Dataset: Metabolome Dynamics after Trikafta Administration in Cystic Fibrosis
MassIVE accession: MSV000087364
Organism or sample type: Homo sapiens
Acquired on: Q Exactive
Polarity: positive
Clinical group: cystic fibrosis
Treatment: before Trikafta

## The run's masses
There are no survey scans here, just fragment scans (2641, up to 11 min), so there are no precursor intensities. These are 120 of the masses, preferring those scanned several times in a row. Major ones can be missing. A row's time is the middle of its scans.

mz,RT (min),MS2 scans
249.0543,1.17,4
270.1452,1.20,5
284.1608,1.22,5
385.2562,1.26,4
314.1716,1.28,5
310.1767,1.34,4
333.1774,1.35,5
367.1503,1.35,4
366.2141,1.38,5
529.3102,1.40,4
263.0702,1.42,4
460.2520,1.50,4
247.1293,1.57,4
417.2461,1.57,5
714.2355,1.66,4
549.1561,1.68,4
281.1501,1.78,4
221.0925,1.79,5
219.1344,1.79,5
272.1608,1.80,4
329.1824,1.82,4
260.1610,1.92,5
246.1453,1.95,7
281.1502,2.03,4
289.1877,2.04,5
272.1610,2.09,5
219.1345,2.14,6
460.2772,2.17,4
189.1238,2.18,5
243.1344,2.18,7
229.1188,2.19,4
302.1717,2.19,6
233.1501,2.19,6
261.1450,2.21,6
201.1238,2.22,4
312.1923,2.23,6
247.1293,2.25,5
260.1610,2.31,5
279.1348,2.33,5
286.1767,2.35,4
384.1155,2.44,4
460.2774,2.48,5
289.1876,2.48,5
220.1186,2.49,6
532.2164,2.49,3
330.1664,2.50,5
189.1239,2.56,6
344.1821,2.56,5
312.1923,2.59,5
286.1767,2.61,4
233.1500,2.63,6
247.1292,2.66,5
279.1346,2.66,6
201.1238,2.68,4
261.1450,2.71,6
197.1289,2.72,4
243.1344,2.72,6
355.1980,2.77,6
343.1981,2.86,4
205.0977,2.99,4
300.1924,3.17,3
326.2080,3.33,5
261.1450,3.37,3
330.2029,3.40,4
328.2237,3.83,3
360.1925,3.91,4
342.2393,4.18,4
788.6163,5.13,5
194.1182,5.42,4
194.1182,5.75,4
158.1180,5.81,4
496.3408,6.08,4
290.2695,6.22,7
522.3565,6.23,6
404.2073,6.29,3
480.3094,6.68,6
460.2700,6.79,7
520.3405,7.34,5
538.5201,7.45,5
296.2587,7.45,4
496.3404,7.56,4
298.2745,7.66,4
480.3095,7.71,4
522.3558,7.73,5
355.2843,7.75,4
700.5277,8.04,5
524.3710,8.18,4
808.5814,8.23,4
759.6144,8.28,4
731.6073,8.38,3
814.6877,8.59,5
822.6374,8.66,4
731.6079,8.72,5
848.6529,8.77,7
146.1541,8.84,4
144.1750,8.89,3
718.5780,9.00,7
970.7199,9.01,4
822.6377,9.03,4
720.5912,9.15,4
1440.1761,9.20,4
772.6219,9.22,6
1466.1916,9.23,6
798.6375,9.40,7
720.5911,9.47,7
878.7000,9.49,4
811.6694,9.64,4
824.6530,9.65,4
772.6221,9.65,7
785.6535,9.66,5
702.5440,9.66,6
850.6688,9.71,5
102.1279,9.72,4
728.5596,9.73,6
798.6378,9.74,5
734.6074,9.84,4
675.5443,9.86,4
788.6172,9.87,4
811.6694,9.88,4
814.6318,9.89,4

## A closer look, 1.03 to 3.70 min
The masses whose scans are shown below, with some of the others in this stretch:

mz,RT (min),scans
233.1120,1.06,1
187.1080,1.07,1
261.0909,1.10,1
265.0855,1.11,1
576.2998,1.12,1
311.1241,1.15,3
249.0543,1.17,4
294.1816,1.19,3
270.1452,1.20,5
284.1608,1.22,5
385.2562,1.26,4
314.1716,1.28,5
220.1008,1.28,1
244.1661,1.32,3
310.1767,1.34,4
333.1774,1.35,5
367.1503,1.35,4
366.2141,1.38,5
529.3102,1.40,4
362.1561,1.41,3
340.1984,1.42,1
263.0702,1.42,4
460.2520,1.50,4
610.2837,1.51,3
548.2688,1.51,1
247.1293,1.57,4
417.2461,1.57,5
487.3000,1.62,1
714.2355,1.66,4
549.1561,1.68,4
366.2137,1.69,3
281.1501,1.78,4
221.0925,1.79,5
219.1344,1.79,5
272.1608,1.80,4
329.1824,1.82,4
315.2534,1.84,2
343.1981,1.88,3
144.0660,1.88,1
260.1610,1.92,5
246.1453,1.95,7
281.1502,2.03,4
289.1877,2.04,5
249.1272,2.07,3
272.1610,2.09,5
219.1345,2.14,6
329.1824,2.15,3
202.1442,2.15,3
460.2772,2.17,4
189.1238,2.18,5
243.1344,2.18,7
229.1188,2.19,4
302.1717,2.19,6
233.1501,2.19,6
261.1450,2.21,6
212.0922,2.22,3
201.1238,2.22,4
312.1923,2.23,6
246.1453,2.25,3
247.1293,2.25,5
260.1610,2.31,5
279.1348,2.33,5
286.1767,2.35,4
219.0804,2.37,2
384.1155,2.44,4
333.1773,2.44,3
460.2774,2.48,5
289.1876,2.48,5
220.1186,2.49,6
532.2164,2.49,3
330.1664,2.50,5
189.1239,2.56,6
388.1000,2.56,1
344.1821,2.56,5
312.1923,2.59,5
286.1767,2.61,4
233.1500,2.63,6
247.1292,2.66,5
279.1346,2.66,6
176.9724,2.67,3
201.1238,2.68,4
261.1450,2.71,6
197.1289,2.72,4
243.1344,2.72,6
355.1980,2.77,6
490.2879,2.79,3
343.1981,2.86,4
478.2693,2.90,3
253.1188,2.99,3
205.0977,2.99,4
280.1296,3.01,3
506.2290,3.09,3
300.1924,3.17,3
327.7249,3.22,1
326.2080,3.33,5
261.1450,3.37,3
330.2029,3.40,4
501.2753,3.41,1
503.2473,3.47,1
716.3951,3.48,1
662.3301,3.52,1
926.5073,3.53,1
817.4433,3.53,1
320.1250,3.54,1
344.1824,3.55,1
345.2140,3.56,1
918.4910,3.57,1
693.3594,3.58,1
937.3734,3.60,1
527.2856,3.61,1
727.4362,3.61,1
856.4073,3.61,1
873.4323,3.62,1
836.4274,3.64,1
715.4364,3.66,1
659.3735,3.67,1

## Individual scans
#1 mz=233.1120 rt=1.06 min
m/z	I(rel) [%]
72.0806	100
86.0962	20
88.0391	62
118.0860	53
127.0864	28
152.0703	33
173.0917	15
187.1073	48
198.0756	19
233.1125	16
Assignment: Likely formula C9H16N2O5 ([M+H]+, ion C9H17N2O5+). (p = 0.98). Class: Carboxylic acids and derivatives.
Annotated peaks: 72.0806 = C4H10N+ (loss of C5H7NO5) | 86.0962 = C5H12N+ (loss of C4H5NO5) | 88.0391 = C3H6NO2+ (loss of C6H11NO3) | 118.0860 = C5H12NO2+ (loss of C4H5NO3) | 127.0864 = C6H11N2O+ (loss of C3H6O4) | 152.0703 = C8H10NO2+ | 173.0917 = C7H13N2O3+ (loss of C2H4O2) | 187.1073 = C8H15N2O3+ (loss of CH2O2) | 198.0756 = C9H12NO4+ (loss of H2O + NH3) | 233.1125 = C9H17N2O5+ precursor
Structure candidates for C9H16N2O5 [M+H]+, most likely first: Aspartyl-Valine, CC(C)C(NC(=O)C(N)CC(=O)O)C(=O)O (18%) | not listed (82%)

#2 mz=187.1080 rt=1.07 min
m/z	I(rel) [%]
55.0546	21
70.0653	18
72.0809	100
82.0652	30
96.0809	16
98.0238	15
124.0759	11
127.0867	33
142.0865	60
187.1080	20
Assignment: Composition C8H15N2O3+; not identified further. (p = 0.99). Class: Carboxylic acids and derivatives. Possibly formed in the source.
Annotated peaks: 55.0546 = C4H7+ (loss of C4H8N2O3) | 70.0653 = C4H8N+ (loss of C4H7NO3) | 72.0809 = C4H10N+ (loss of C4H5NO3) | 82.0652 = C5H8N+ (loss of C3H7NO3) | 96.0809 = C6H10N+ (loss of C2H5NO3) | 98.0238 = C4H4NO2+ (loss of C4H11NO) | 124.0759 = C7H10NO+ (loss of CH5NO2) | 127.0867 = C6H11N2O+ (loss of C2H4O2) | 142.0865 = C7H12NO2+ (loss of CH3NO) | 187.1080 = C8H15N2O3+ precursor

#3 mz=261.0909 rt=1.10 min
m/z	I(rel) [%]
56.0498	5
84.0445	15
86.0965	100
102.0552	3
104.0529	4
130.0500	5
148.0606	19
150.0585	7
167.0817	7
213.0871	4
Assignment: Composition C10H17N2O4S+; not identified further. (p = 0.96). Class: Carboxylic acids and derivatives.
Annotated peaks: 56.0498 = C3H6N+ | 84.0445 = C4H6NO+ (loss of C6H11NO3S) | 86.0965 = C5H12N+ (loss of C5H5NO4S) | 104.0529 = C4H10NS+ (loss of C6H7NO4) | 130.0500 = C5H8NO3+ (loss of C5H9NOS) | 148.0606 = C5H10NO4+ (loss of C5H7NS) | 150.0585 = C5H12NO2S+ (loss of C5H5NO2) | 167.0817 = C8H11N2O2+ (loss of C2H6O2S) | 213.0871 = C9H13N2O4+ (loss of CH4S)

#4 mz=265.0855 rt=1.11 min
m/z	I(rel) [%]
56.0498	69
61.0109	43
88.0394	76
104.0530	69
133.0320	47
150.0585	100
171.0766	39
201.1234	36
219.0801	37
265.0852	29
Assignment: Likely formula C9H16N2O5S ([M+H]+, ion C9H17N2O5S+). (p = 0.98). Class: Carboxylic acids and derivatives.
Annotated peaks: 56.0498 = C3H6N+ | 61.0109 = C2H5S+ | 88.0394 = C3H6NO2+ (loss of C6H11NO3S) | 104.0530 = C4H10NS+ (loss of C5H7NO5) | 133.0320 = C5H9O2S+ (loss of C4H8N2O3) | 150.0585 = C5H12NO2S+ (loss of C4H5NO3) | 171.0766 = C7H11N2O3+ (loss of C2H6O2S) | 201.1234 = C9H17N2O3+ (loss of O2S) | 219.0801 = C8H15N2O3S+ (loss of CH2O2) | 265.0852 = C9H17N2O5S+ precursor
Structure candidates for C9H16N2O5S [M+H]+, most likely first: Asp-Met, CSCCC(NC(=O)C(N)CC(=O)O)C(=O)O (47%) | not listed (53%)

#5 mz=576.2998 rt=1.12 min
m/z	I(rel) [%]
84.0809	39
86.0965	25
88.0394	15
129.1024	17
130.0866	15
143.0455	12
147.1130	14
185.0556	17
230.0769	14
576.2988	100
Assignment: Likely formula C23H41N7O10 ([M+H]+, ion C23H42N7O10+). (p = 0.99).
Annotated peaks: 84.0809 = C5H10N+ | 86.0965 = C5H12N+ | 88.0394 = C3H6NO2+ | 129.1024 = C6H13N2O+ | 130.0866 = C6H12NO2+ | 143.0455 = C5H7N2O3+ | 147.1130 = C6H15N2O2+ | 185.0556 = C7H9N2O4+ | 230.0769 = C8H12N3O5+ | 576.2988 = C23H42N7O10+ precursor

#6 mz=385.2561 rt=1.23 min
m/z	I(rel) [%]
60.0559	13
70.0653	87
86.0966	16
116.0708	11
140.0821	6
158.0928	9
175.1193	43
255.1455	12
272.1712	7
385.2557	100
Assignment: Likely formula C17H32N6O4 ([M+H]+, ion C17H33N6O4+). (p = 0.99). Class: Polypeptides.
Annotated peaks: 70.0653 = C4H8N+ | 86.0966 = C5H12N+ | 116.0708 = C5H10NO2+ | 140.0821 = C6H10N3O+ | 158.0928 = C6H12N3O2+ | 175.1193 = C6H15N4O2+ | 255.1455 = C11H19N4O3+ (loss of C6H14N2O) | 272.1712 = C11H22N5O3+ (loss of C6H11NO) | 385.2557 = C17H33N6O4+ precursor
Structure candidates for C17H32N6O4 [M+H]+, most likely first: leucylprolylarginine, CC(C)CC(N)C(=O)N1CCCC1C(=O)NC(CCCN=C(N)N)C(=O)O (18%) | Ile-Pro-Arg, CCC(C)C(N)C(=O)N1CCCC1C(=O)NC(CCCN=C(N)N)C(=O)O (12%) | not listed (70%)

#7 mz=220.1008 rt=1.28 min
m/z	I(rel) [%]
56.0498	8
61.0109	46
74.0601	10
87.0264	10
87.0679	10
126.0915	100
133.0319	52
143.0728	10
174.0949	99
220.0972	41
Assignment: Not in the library, but it fragments like Methionine (CSCCC(N)C(=O)O) offset by +70.0419 = +C4H6O. So [M+H]+ of C9H17NO3S. The link is tentative.
Annotated peaks: 56.0498 = C3H6N+ (loss of C6H12O3S) | 61.0109 = C2H5S+ (loss of C7H13NO3) | 87.0264 = C4H7S+ (loss of C5H11NO3) | 126.0915 = C7H12NO+ (loss of C2H6O2S) | 133.0319 = C5H9O2S+ (loss of C4H9NO) | 174.0949 = C8H16NOS+ (loss of CH2O2)

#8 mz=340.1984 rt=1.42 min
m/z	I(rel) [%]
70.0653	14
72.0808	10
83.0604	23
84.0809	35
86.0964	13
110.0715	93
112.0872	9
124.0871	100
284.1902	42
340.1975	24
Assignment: Likely formula C15H25N5O4 ([M+H]+, ion C15H26N5O4+). (p = 0.93).
Annotated peaks: 70.0653 = C4H8N+ | 72.0808 = C4H10N+ | 83.0604 = C4H7N2+ | 84.0809 = C5H10N+ | 86.0964 = C5H12N+ | 110.0715 = C5H8N3+ | 112.0872 = C5H10N3+ | 124.0871 = C6H10N3+ | 340.1975 = C15H26N5O4+ precursor

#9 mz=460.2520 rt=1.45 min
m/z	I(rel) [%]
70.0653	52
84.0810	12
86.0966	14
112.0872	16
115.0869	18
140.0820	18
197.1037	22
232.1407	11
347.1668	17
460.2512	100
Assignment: Likely formula C18H33N7O7 ([M+H]+, ion C18H34N7O7+). (p = 0.95).
Annotated peaks: 70.0653 = C4H8N+ | 84.0810 = C5H10N+ | 86.0966 = C5H12N+ | 112.0872 = C5H10N3+ | 115.0869 = C5H11N2O+ | 140.0820 = C6H10N3O+ | 197.1037 = C8H13N4O2+ | 232.1407 = C8H18N5O3+ | 347.1668 = C12H23N6O6+ (loss of C6H11NO) | 460.2512 = C18H34N7O7+ precursor

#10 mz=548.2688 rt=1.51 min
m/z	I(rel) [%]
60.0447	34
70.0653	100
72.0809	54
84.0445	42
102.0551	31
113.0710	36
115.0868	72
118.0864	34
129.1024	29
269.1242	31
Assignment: Likely formula C21H37N7O10 ([M+H]+, ion C21H38N7O10+). (p = 0.99). Class: Polypeptides.
Annotated peaks: 60.0447 = C2H6NO+ | 70.0653 = C4H8N+ | 72.0809 = C4H10N+ | 84.0445 = C4H6NO+ | 102.0551 = C4H8NO2+ | 113.0710 = C5H9N2O+ | 115.0868 = C5H11N2O+ | 118.0864 = C5H12NO2+ | 129.1024 = C6H13N2O+
Structure candidates for C21H37N7O10 [M+H]+, most likely first: CC(C)C(NC(=O)CNC(=O)C(CO)NC(=O)C(CCCNC(N)=O)NC(=O)C(N)CCC(=O)O)C(=O)O (in silico) (12%) | not listed (88%)

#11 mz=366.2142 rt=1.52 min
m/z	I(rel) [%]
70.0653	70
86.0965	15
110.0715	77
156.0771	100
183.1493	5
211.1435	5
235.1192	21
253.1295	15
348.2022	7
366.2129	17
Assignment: Likely formula C17H27N5O4 ([M+H]+, ion C17H28N5O4+). (p = 1.00).
Annotated peaks: 70.0653 = C4H8N+ | 86.0965 = C5H12N+ | 110.0715 = C5H8N3+ | 156.0771 = C6H10N3O2+ | 183.1493 = C10H19N2O+ (loss of C7H9N3O3) | 211.1435 = C11H19N2O2+ (loss of C6H9N3O2) | 235.1192 = C11H15N4O2+ (loss of C6H13NO2) | 253.1295 = C11H17N4O3+ (loss of C6H11NO) | 348.2022 = C17H26N5O3+ (loss of H2O) | 366.2129 = C17H28N5O4+ precursor
Structure candidates for C17H27N5O4 [M+H]+, most likely first: CC(C)CC(N)C(=O)N1CCCC1C(=O)NC(Cc1cnc[nH]1)C(=O)O (49%) | CCC(C)C(N)C(=O)N1CCCC1C(=O)NC(Cc1cnc[nH]1)C(=O)O (6%) | not listed (45%)

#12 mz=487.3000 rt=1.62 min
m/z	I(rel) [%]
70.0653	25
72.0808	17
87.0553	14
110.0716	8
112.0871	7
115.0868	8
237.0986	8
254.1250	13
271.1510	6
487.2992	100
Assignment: Likely formula C20H38N8O6 ([M+H]+, ion C20H39N8O6+). (p = 0.97). Class: Polypeptides.
Annotated peaks: 70.0653 = C4H8N+ | 72.0808 = C4H10N+ | 87.0553 = C3H7N2O+ | 110.0716 = C5H8N3+ | 112.0871 = C5H10N3+ | 115.0868 = C5H11N2O+ | 237.0986 = C10H13N4O3+ | 254.1250 = C10H16N5O3+ | 271.1510 = C10H19N6O3+ | 487.2992 = C20H39N8O6+ precursor
Structure candidates for C20H38N8O6 [M+H]+, most likely first: CC(C)C(NC(=O)C(NC(=O)C(CCCNC(=N)N)NC(=O)C(N)CC(N)=O)C(C)C)C(=O)O (in silico) (17%) | not listed (83%)

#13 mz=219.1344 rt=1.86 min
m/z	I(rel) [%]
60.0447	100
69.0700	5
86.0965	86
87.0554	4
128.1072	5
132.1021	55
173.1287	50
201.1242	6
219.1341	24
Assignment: Putatively Serylleucine (C9H18N2O4, [M+H]+): CC(C)CC(NC(=O)C(N)CO)C(=O)O No standard was run, so an isomer is possible. (Organic acids and derivatives > Carboxylic acids and derivatives).
Annotated peaks: 60.0447 = C2H6NO+ (loss of C7H13NO3) | 69.0700 = C5H9+ (loss of C4H10N2O4) | 86.0965 = C5H12N+ (loss of C4H7NO4) | 87.0554 = C3H7N2O+ (loss of C6H12O3) | 128.1072 = C7H14NO+ (loss of C2H5NO3) | 132.1021 = C6H14NO2+ (loss of C3H5NO2) | 173.1287 = C8H17N2O2+ (loss of CH2O2) | 201.1242 = C9H17N2O3+ (loss of H2O) | 219.1341 = C9H19N2O4+ precursor

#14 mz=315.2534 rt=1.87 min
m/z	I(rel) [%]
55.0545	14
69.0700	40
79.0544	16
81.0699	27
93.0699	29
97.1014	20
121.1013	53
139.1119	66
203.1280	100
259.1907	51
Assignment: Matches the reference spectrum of Dibutyl sebacate. Formula C18H34O4, ion [M+H]+, structure CCCCOC(=O)CCCCCCCCC(=O)OCCCC. Belongs to Lipids and lipid-like molecules / Fatty Acyls.
Annotated peaks: 55.0545 = C4H7+ | 69.0700 = C5H9+ | 79.0544 = C6H7+ | 81.0699 = C6H9+ | 93.0699 = C7H9+ | 97.1014 = C7H13+ | 121.1013 = C9H13+ | 139.1119 = C9H15O+ (loss of C9H20O3) | 203.1280 = C10H19O4+ (loss of C8H16) | 259.1907 = C14H27O4+ (loss of C4H8)

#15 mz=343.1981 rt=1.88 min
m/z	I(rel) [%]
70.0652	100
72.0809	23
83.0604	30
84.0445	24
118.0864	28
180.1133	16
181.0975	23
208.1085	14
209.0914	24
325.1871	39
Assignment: Likely formula C15H26N4O5 ([M+H]+, ion C15H27N4O5+). (p = 1.00).
Annotated peaks: 70.0652 = C4H8N+ | 72.0809 = C4H10N+ | 83.0604 = C4H7N2+ | 84.0445 = C4H6NO+ | 118.0864 = C5H12NO2+ | 180.1133 = C9H14N3O+ (loss of C6H13NO4) | 181.0975 = C9H13N2O2+ (loss of C6H14N2O3) | 208.1085 = C10H14N3O2+ (loss of C5H13NO3) | 209.0914 = C10H13N2O3+ (loss of C5H14N2O2) | 325.1871 = C15H25N4O4+ (loss of H2O)
Structure candidates for C15H26N4O5 [M+H]+, most likely first: Gln-Pro-Val, CC(C)C(NC(=O)C1CCCN1C(=O)C(N)CCC(N)=O)C(=O)O (49%) | not listed (51%)

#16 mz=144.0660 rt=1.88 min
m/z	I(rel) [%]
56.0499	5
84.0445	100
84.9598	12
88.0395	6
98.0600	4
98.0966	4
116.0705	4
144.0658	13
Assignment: Composition C6H10NO3+; not identified further. (p = 1.00). Class: Carboxylic acids and derivatives.
Annotated peaks: 56.0499 = C3H6N+ (loss of C3H4O3) | 84.0445 = C4H6NO+ (loss of C2H4O2) | 88.0395 = C3H6NO2+ (loss of C3H4O) | 116.0705 = C5H10NO2+ (loss of CO) | 144.0658 = C6H10NO3+ precursor

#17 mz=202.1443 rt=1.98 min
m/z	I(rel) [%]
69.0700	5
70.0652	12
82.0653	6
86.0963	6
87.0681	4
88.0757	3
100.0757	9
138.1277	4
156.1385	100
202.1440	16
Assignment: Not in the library, but it fragments like N-Methylisoleucine (CCC(C)C(NC)C(=O)O) offset by +56.0262 = +C3H4O. So [M+H]+ of C10H19NO3. The link is tentative.
Annotated peaks: 69.0700 = C5H9+ (loss of C5H11NO3) | 82.0653 = C5H8N+ (loss of C5H12O3) | 100.0757 = C5H10NO+ (loss of C5H10O2) | 156.1385 = C9H18NO+ (loss of CH2O2) | 202.1440 = C10H20NO3+ precursor

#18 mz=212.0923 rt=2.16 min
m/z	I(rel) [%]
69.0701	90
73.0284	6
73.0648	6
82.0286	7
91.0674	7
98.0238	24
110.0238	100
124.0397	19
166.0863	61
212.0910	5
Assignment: Composition C10H14NO4+; not identified further. (p = 1.00). Class: Carboxylic acids and derivatives.
Annotated peaks: 69.0701 = C5H9+ (loss of C5H5NO4) | 73.0284 = C3H5O2+ (loss of C7H9NO2) | 73.0648 = C4H9O+ (loss of C6H5NO3) | 82.0286 = C4H4NO+ (loss of C6H10O3) | 98.0238 = C4H4NO2+ (loss of C6H10O2) | 110.0238 = C5H4NO2+ (loss of C5H10O2) | 124.0397 = C6H6NO2+ (loss of C4H8O2) | 166.0863 = C9H12NO2+ (loss of CH2O2) | 212.0910 = C10H14NO4+ precursor

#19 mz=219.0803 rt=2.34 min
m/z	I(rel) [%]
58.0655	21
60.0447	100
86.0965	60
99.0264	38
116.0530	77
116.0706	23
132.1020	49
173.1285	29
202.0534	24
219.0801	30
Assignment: Likely formula C8H14N2O3S ([M+H]+, ion C8H15N2O3S+). (p = 0.86). Class: Carboxylic acids and derivatives.
Annotated peaks: 58.0655 = C3H8N+ (loss of C5H7NO3S) | 60.0447 = C2H6NO+ (loss of C6H9NO2S) | 86.0965 = C5H12N+ (loss of C3H3NO3S) | 99.0264 = C5H7S+ (loss of C3H8N2O3) | 116.0530 = C5H10NS+ (loss of C3H5NO3) | 116.0706 = C5H10NO2+ (loss of C3H5NOS) | 132.1020 = C6H14NO2+ (loss of C2HNOS) | 202.0534 = C8H12NO3S+ (loss of NH3) | 219.0801 = C8H15N2O3S+ precursor

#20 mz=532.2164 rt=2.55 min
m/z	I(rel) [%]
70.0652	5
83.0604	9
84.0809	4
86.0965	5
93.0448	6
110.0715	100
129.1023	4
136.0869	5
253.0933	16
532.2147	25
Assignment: Likely formula C23H29N7O8 ([M+H]+, ion C23H30N7O8+). (p = 1.00). Class: Polypeptides.
Annotated peaks: 70.0652 = C4H8N+ | 83.0604 = C4H7N2+ | 84.0809 = C5H10N+ | 86.0965 = C5H12N+ | 93.0448 = C5H5N2+ | 110.0715 = C5H8N3+ | 129.1023 = C6H13N2O+ | 136.0869 = C7H10N3+ | 532.2147 = C23H30N7O8+ precursor
Structure candidates for C23H29N7O8 [M+H]+, most likely first: NC(=O)CC(NC(=O)C(CC(=O)O)NC(=O)C(N)Cc1cnc[nH]1)C(=O)NC(Cc1ccccc1)C(=O)O (in silico) (17%) | not listed (83%)

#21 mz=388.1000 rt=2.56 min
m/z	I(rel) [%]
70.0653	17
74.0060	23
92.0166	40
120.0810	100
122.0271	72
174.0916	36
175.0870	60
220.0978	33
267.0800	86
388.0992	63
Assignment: Likely formula C15H21N3O5S2 ([M+H]+, ion C15H22N3O5S2+). (p = 0.98). Class: Carboxylic acids and derivatives.
Annotated peaks: 70.0653 = C4H8N+ | 74.0060 = C2H4NS+ | 92.0166 = C2H6NOS+ | 120.0810 = C8H10N+ | 122.0271 = C3H8NO2S+ | 174.0916 = C11H12NO+ | 175.0870 = C10H11N2O+ | 220.0978 = C12H14NO3+ (loss of C3H8N2O2S2) | 267.0800 = C12H15N2O3S+ (loss of C3H7NO2S) | 388.0992 = C15H22N3O5S2+ precursor
Structure candidates for C15H21N3O5S2 [M+H]+, most likely first: NC(CSSCC(N)C(=O)NC(Cc1ccccc1)C(=O)O)C(=O)O (in silico) (19%) | not listed (81%)

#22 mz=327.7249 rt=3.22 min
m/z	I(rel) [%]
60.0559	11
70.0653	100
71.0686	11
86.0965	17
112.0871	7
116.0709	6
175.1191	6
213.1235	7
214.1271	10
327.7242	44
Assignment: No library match. Formula: undetermined. Low-mass fragments fit 116.0709 C5H10NO2+, 112.0871 C5H10N3+, 86.0965 C5H12N+, 70.0653 C4H8N+. Commonly read as 86.0965 (leucine or isoleucine immonium), 70.0653 (proline immonium), though other structures fit.

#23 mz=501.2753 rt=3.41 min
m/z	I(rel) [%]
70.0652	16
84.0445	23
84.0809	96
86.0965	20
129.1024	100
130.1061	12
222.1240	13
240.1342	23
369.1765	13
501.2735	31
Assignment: Tentative composition C22H38N5O8+. The selected precursor is its M+1 isotope peak. (p = 0.57)

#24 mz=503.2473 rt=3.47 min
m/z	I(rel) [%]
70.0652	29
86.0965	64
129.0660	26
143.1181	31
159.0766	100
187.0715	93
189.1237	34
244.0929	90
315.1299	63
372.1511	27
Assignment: Likely formula C20H34N6O9 ([M+H]+, ion C20H35N6O9+). (p = 0.78).
Annotated peaks: 70.0652 = C4H8N+ | 86.0965 = C5H12N+ | 129.0660 = C5H9N2O2+ | 143.1181 = C7H15N2O+ | 159.0766 = C6H11N2O3+ | 187.0715 = C7H11N2O4+ | 189.1237 = C8H17N2O3+ | 244.0929 = C9H14N3O5+ | 315.1299 = C12H19N4O6+ (loss of C8H16N2O3) | 372.1511 = C14H22N5O7+ (loss of C6H13NO2)

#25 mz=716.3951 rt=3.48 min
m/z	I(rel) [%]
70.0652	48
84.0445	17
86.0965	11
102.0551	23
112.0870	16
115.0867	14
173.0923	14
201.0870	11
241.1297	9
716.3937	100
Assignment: Likely formula C30H53N9O11 ([M+H]+, ion C30H54N9O11+). (p = 0.76).
Annotated peaks: 70.0652 = C4H8N+ | 84.0445 = C4H6NO+ | 86.0965 = C5H12N+ | 102.0551 = C4H8NO2+ | 112.0870 = C5H10N3+ | 115.0867 = C5H11N2O+ | 173.0923 = C7H13N2O3+ | 201.0870 = C8H13N2O4+ | 241.1297 = C10H17N4O3+ | 716.3937 = C30H54N9O11+ precursor

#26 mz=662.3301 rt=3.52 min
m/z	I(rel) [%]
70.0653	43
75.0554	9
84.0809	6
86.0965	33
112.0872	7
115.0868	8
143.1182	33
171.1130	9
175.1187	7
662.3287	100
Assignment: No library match. Formula: undetermined. Low-mass fragments fit 171.1130 C8H15N2O2+, 143.1182 C7H15N2O+, 115.0868 C5H11N2O+, 112.0872 C5H10N3+, 86.0965 C5H12N+, 84.0809 C5H10N+, 75.0554 C2H7N2O+, 70.0653 C4H8N+. Commonly read as 86.0965 (leucine or isoleucine immonium), 70.0653 (proline immonium), though other structures fit.

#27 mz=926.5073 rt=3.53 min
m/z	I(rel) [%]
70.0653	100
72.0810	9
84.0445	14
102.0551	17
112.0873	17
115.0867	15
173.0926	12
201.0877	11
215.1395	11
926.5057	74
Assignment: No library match. Formula: undetermined. Low-mass fragments fit 173.0926 C7H13N2O3+, 115.0867 C5H11N2O+, 102.0551 C4H8NO2+, 84.0445 C4H6NO+, 72.0810 C4H10N+, 70.0653 C4H8N+. Commonly read as 70.0653 (proline immonium), though other structures fit.

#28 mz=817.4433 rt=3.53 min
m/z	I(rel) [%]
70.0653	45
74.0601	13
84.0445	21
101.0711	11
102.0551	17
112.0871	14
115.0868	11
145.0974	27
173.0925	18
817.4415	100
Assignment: Likely formula C34H60N10O13 ([M+H]+, ion C34H61N10O13+). (p = 0.87). Class: Carboxylic acids and derivatives.
Annotated peaks: 70.0653 = C4H8N+ | 74.0601 = C3H8NO+ | 84.0445 = C4H6NO+ | 101.0711 = C4H9N2O+ | 102.0551 = C4H8NO2+ | 112.0871 = C5H10N3+ | 115.0868 = C5H11N2O+ | 145.0974 = C6H13N2O2+ | 173.0925 = C7H13N2O3+ | 817.4415 = C34H61N10O13+ precursor

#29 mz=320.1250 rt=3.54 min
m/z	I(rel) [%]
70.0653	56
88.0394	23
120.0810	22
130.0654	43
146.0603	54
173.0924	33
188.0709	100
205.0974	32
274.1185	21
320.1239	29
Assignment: Tentatively aspartyltryptophan, NC(CC(=O)O)C(=O)NC(Cc1c[nH]c2ccccc12)C(=O)O or a related isomer (C15H17N3O5, [M+H]+). (p = 0.70). Class: Carboxylic acids and derivatives.
Annotated peaks: 70.0653 = C4H8N+ | 88.0394 = C3H6NO2+ | 120.0810 = C8H10N+ | 130.0654 = C9H8N+ (loss of C6H10N2O5) | 146.0603 = C9H8NO+ (loss of C6H10N2O4) | 173.0924 = C7H13N2O3+ (loss of C8H5NO2) | 188.0709 = C11H10NO2+ (loss of C4H8N2O3) | 205.0974 = C11H13N2O2+ (loss of C4H5NO3) | 274.1185 = C14H16N3O3+ (loss of CH2O2) | 320.1239 = C15H18N3O5+ precursor

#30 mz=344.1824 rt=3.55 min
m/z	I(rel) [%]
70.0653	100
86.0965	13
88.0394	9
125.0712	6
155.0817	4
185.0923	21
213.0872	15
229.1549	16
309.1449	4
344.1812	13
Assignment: Tentatively Asp-Pro-Ile, CCC(C)C(NC(=O)C1CCCN1C(=O)C(N)CC(=O)O)C(=O)O or a related isomer (C15H25N3O6, [M+H]+). (p = 0.52). Class: Carboxylic acids and derivatives.
Annotated peaks: 70.0653 = C4H8N+ | 86.0965 = C5H12N+ | 88.0394 = C3H6NO2+ | 125.0712 = C6H9N2O+ | 155.0817 = C7H11N2O2+ (loss of C8H15NO4) | 185.0923 = C8H13N2O3+ (loss of C7H13NO3) | 213.0872 = C9H13N2O4+ (loss of C6H13NO2) | 229.1549 = C11H21N2O3+ (loss of C4H5NO3) | 309.1449 = C15H21N2O5+ (loss of H2O + NH3) | 344.1812 = C15H26N3O6+ precursor
Structure candidates for C15H25N3O6 [M+H]+, most likely first: Asp-Pro-Ile, CCC(C)C(NC(=O)C1CCCN1C(=O)C(N)CC(=O)O)C(=O)O (24%) | Asp-Pro-Leu, CC(C)CC(NC(=O)C1CCCN1C(=O)C(N)CC(=O)O)C(=O)O (16%) | not listed (60%)

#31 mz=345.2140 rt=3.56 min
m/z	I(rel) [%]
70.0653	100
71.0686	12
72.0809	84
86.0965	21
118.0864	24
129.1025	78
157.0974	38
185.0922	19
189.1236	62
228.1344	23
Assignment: Tentative composition C15H29N4O5+. (p = 0.54).
Annotated peaks: 70.0653 = C4H8N+ | 72.0809 = C4H10N+ | 86.0965 = C5H12N+ | 118.0864 = C5H12NO2+ | 129.1025 = C6H13N2O+ | 157.0974 = C7H13N2O2+ (loss of C8H16N2O3) | 185.0922 = C8H13N2O3+ (loss of C7H16N2O2) | 189.1236 = C8H17N2O3+ (loss of C7H12N2O2) | 228.1344 = C10H18N3O3+ (loss of C5H11NO2)

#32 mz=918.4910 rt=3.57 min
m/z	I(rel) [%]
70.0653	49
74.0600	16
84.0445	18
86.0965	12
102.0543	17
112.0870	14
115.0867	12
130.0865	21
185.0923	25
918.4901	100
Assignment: Tentative composition C38H68N11O15+. (p = 0.56).
Annotated peaks: 70.0653 = C4H8N+ | 74.0600 = C3H8NO+ | 84.0445 = C4H6NO+ | 86.0965 = C5H12N+ | 102.0543 = C4H8NO2+ | 112.0870 = C5H10N3+ | 115.0867 = C5H11N2O+ | 130.0865 = C6H12NO2+ | 185.0923 = C8H13N2O3+ | 918.4901 = C38H68N11O15+ precursor

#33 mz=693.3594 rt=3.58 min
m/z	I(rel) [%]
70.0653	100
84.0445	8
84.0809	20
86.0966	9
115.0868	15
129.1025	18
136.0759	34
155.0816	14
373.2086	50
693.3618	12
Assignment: Likely formula C31H48N8O10 ([M+H]+, ion C31H49N8O10+). (p = 0.79). Class: Carboxylic acids and derivatives.
Annotated peaks: 70.0653 = C4H8N+ | 84.0445 = C4H6NO+ | 84.0809 = C5H10N+ | 86.0966 = C5H12N+ | 115.0868 = C5H11N2O+ | 129.1025 = C6H13N2O+ | 136.0759 = C8H10NO+ | 155.0816 = C7H11N2O2+ | 693.3618 = C31H49N8O10+ precursor

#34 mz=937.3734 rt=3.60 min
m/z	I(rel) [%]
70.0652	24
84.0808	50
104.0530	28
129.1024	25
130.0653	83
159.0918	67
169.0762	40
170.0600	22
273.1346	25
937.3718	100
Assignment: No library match. Formula: undetermined. Low-mass fragments fit 159.0918 C10H11N2+, 130.0653 C9H8N+, 129.1024 C6H13N2O+, 84.0808 C5H10N+, 70.0652 C4H8N+. Commonly read as 159.0918 (tryptophan immonium), 130.0653 (indole methylene), 84.0808 (lysine or pipecolate immonium), though other structures fit.

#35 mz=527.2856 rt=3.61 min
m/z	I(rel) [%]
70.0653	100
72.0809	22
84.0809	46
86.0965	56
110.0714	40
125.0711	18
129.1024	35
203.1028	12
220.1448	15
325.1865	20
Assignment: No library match. Formula: undetermined. Low-mass fragments fit 129.1024 C6H13N2O+, 125.0711 C6H9N2O+, 110.0714 C5H8N3+, 86.0965 C5H12N+, 84.0809 C5H10N+, 72.0809 C4H10N+, 70.0653 C4H8N+. Commonly read as 110.0714 (histidine immonium), 86.0965 (leucine or isoleucine immonium), 84.0809 (lysine or pipecolate immonium), though other structures fit.

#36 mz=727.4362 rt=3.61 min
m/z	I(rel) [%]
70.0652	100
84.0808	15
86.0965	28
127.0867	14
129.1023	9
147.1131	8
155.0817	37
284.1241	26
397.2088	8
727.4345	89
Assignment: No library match. Ranked ion formulas (unconfirmed): C33H59N8O10+, score 0.11. Low-mass fragments fit 155.0817 C7H11N2O2+, 147.1131 C6H15N2O2+, 129.1023 C6H13N2O+, 127.0867 C6H11N2O+, 86.0965 C5H12N+, 84.0808 C5H10N+, 70.0652 C4H8N+. Commonly read as 86.0965 (leucine or isoleucine immonium), 84.0808 (lysine or pipecolate immonium), 70.0652 (proline immonium), though other structures fit.

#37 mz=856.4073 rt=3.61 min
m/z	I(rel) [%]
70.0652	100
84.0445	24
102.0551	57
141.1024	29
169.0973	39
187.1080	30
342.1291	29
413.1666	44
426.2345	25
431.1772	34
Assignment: Tentative composition C36H58N9O15+. (p = 0.66).
Annotated peaks: 70.0652 = C4H8N+ | 84.0445 = C4H6NO+ | 102.0551 = C4H8NO2+ | 141.1024 = C7H13N2O+ | 169.0973 = C8H13N2O2+ | 187.1080 = C8H15N2O3+
Structure candidates for C36H57N9O15 [M+H]+, most likely first: CC(=O)NC(CO)C(=O)NC(CCC(=O)O)C(=O)NC(C(=O)NC(C)C(=O)N1CCCC1C(=O)NC(C)C(=O)NC(C)C(=O)N1CCCC1C(=O)NC(C)C(=O)O)C(C)O (in silico) (12%) | not listed (88%)

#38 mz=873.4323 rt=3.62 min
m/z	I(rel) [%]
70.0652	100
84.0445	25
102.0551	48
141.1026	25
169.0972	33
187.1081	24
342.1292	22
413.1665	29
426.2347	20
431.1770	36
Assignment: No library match. Formula: undetermined. Low-mass fragments fit 141.1026 C7H13N2O+, 102.0551 C4H8NO2+, 84.0445 C4H6NO+, 70.0652 C4H8N+. Commonly read as 84.0445 (glutamate or glutamine fragment), 70.0652 (proline immonium), though other structures fit.

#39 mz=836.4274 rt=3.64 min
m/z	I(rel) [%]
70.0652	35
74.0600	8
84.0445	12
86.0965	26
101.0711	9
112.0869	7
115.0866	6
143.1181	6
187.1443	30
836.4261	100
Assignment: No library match. Formula: undetermined. Low-mass fragments fit 143.1181 C7H15N2O+, 115.0866 C5H11N2O+, 112.0869 C5H10N3+, 101.0711 C4H9N2O+, 86.0965 C5H12N+, 84.0445 C4H6NO+, 74.0600 C3H8NO+, 70.0652 C4H8N+. Commonly read as 86.0965 (leucine or isoleucine immonium), 84.0445 (glutamate or glutamine fragment), 70.0652 (proline immonium), though other structures fit.

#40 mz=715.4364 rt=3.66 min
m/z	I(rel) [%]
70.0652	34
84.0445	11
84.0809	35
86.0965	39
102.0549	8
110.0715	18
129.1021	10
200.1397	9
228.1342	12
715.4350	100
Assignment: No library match. Formula: undetermined. Low-mass fragments fit 110.0715 C5H8N3+, 102.0549 C4H8NO2+, 86.0965 C5H12N+, 84.0809 C5H10N+, 84.0445 C4H6NO+, 70.0652 C4H8N+. Commonly read as 110.0715 (histidine immonium), 86.0965 (leucine or isoleucine immonium), 84.0809 (lysine or pipecolate immonium), though other structures fit.

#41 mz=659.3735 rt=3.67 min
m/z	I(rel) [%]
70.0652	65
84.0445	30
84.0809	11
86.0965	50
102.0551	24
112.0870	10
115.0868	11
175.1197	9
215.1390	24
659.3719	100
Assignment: Tentative composition C28H51N8O10+. (p = 0.69).
Annotated peaks: 70.0652 = C4H8N+ | 84.0445 = C4H6NO+ | 84.0809 = C5H10N+ | 86.0965 = C5H12N+ | 102.0551 = C4H8NO2+ | 112.0870 = C5H10N3+ | 115.0868 = C5H11N2O+ | 175.1197 = C6H15N4O2+ | 215.1390 = C10H19N2O3+ | 659.3719 = C28H51N8O10+ precursor

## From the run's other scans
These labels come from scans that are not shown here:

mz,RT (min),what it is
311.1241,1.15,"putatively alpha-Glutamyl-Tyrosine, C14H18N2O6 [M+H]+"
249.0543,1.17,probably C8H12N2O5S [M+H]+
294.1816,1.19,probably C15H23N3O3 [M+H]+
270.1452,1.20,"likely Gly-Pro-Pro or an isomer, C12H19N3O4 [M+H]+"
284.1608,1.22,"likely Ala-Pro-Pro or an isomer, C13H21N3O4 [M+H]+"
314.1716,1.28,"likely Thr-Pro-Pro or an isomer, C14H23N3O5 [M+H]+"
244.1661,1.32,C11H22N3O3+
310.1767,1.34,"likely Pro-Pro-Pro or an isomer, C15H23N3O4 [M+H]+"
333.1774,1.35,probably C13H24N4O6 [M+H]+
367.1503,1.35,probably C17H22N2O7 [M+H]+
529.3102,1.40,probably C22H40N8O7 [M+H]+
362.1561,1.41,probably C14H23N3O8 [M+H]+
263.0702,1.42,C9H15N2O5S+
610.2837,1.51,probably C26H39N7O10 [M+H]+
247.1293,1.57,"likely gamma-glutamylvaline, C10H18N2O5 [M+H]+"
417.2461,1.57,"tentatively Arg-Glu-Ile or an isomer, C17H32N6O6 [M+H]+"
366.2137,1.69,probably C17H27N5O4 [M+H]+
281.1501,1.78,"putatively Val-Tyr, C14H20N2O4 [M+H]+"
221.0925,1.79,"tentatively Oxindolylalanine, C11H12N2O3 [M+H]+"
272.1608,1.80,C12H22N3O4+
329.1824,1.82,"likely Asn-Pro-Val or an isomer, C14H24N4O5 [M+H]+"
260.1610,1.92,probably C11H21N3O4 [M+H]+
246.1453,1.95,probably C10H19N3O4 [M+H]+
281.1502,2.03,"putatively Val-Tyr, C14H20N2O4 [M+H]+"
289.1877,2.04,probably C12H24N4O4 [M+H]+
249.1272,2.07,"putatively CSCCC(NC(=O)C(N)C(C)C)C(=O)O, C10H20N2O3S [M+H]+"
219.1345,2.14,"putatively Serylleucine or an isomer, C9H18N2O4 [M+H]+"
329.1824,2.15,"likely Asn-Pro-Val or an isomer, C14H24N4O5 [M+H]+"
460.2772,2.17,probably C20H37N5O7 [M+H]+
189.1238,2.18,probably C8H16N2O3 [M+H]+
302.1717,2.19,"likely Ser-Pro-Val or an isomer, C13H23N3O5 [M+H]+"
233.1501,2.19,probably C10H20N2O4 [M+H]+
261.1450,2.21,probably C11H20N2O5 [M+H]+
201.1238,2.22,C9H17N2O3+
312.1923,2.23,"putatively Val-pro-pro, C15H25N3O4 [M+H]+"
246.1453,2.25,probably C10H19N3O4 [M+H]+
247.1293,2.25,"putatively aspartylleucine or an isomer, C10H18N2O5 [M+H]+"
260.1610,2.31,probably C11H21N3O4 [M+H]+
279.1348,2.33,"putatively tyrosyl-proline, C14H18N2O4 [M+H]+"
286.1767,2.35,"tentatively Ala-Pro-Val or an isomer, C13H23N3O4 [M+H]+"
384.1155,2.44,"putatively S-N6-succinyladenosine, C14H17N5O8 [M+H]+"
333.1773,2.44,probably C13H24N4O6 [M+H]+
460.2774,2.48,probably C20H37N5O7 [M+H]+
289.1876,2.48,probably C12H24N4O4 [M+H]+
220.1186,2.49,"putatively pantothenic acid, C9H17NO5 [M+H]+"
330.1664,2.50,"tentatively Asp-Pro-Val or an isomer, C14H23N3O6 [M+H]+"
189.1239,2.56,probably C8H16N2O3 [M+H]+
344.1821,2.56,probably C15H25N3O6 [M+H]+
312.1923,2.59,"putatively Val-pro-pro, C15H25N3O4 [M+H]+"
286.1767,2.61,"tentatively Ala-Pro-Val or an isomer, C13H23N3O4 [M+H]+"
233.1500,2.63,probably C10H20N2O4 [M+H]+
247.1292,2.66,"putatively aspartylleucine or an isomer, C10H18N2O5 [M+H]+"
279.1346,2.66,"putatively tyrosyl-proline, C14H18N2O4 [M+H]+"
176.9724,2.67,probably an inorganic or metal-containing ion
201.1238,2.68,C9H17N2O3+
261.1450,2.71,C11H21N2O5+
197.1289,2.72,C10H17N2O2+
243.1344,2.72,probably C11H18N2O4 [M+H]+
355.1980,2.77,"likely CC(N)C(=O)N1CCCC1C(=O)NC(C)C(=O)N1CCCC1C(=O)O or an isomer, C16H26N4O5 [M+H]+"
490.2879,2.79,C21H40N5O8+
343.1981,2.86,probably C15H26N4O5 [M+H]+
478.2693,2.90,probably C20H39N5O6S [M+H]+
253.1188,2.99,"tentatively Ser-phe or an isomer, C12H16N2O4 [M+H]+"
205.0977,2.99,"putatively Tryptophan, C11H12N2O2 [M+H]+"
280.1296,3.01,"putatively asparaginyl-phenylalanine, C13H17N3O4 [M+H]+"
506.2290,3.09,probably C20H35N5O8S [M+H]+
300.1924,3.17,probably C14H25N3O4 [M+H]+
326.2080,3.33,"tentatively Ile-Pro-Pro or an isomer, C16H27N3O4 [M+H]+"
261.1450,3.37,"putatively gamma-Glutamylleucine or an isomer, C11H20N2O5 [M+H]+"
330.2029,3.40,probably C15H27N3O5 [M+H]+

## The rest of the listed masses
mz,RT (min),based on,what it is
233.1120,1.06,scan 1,probably C9H16N2O5 [M+H]+
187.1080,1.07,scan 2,C8H15N2O3+
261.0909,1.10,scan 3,C10H17N2O4S+
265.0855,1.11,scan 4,probably C9H16N2O5S [M+H]+
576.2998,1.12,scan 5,probably C23H41N7O10 [M+H]+
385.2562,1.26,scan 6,probably C17H32N6O4 [M+H]+
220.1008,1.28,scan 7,probably C9H17NO3S [M+H]+
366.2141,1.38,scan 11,probably C17H27N5O4 [M+H]+
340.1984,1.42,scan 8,probably C15H25N5O4 [M+H]+
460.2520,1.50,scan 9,probably C18H33N7O7 [M+H]+
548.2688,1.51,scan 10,probably C21H37N7O10 [M+H]+
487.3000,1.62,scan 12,probably C20H38N8O6 [M+H]+
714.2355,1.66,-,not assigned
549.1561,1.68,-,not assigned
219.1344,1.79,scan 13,"putatively Serylleucine or an isomer, C9H18N2O4 [M+H]+"
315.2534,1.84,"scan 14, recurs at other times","putatively Dibutyl sebacate, C18H34O4 [M+H]+, usually a lab contaminant (perhaps background, or a peak's tail)"
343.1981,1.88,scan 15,probably C15H26N4O5 [M+H]+
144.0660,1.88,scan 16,C6H10NO3+
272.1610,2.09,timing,probably [M+H-NH3]+ of the molecule that gives 289.1877 (C12H24N4O4)
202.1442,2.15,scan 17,probably C10H19NO3 [M+H]+
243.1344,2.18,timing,probably [M+H-H2O]+ of the molecule that gives 261.1450 (C11H20N2O5)
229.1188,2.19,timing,probably [M+H-H2O]+ of the molecule that gives 247.1293 (putatively aspartylleucine or an isomer)
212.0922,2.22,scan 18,C10H14NO4+
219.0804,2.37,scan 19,probably C8H14N2O3S [M+H]+
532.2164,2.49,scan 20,probably C23H29N7O8 [M+H]+
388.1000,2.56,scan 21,probably C15H21N3O5S2 [M+H]+
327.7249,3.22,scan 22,not assigned
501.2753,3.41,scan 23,perhaps an isotope peak of C22H38N5O8+
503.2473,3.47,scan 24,probably C20H34N6O9 [M+H]+
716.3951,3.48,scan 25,probably C30H53N9O11 [M+H]+
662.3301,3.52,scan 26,not assigned
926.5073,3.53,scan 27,not assigned
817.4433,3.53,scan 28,probably C34H60N10O13 [M+H]+
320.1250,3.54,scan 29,"tentatively aspartyltryptophan or an isomer, C15H17N3O5 [M+H]+"
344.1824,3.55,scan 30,"tentatively Asp-Pro-Ile or an isomer, C15H25N3O6 [M+H]+"
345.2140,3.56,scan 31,tentatively C15H29N4O5+
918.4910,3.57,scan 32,tentatively C38H68N11O15+
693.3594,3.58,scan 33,probably C31H48N8O10 [M+H]+
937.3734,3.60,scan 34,not assigned
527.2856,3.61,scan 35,not assigned
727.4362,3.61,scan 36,not assigned
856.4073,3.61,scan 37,tentatively C36H58N9O15+
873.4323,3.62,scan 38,not assigned
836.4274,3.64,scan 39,not assigned
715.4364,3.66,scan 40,not assigned
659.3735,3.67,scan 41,tentatively C28H51N8O10+

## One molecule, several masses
- At 2.04 min, 2 masses probably come from one molecule, C12H24N4O4: 289.1877 [M+H]+ and 272.1610 [M+H-NH3]+.
- At 2.21 min, 2 masses probably come from one molecule, C11H20N2O5: 261.1450 [M+H]+ and 243.1344 [M+H-H2O]+.
- At 2.25 min, 2 masses probably come from one molecule, putatively aspartylleucine or an isomer (C10H18N2O5): 247.1293 [M+H]+ and 229.1188 [M+H-H2O]+.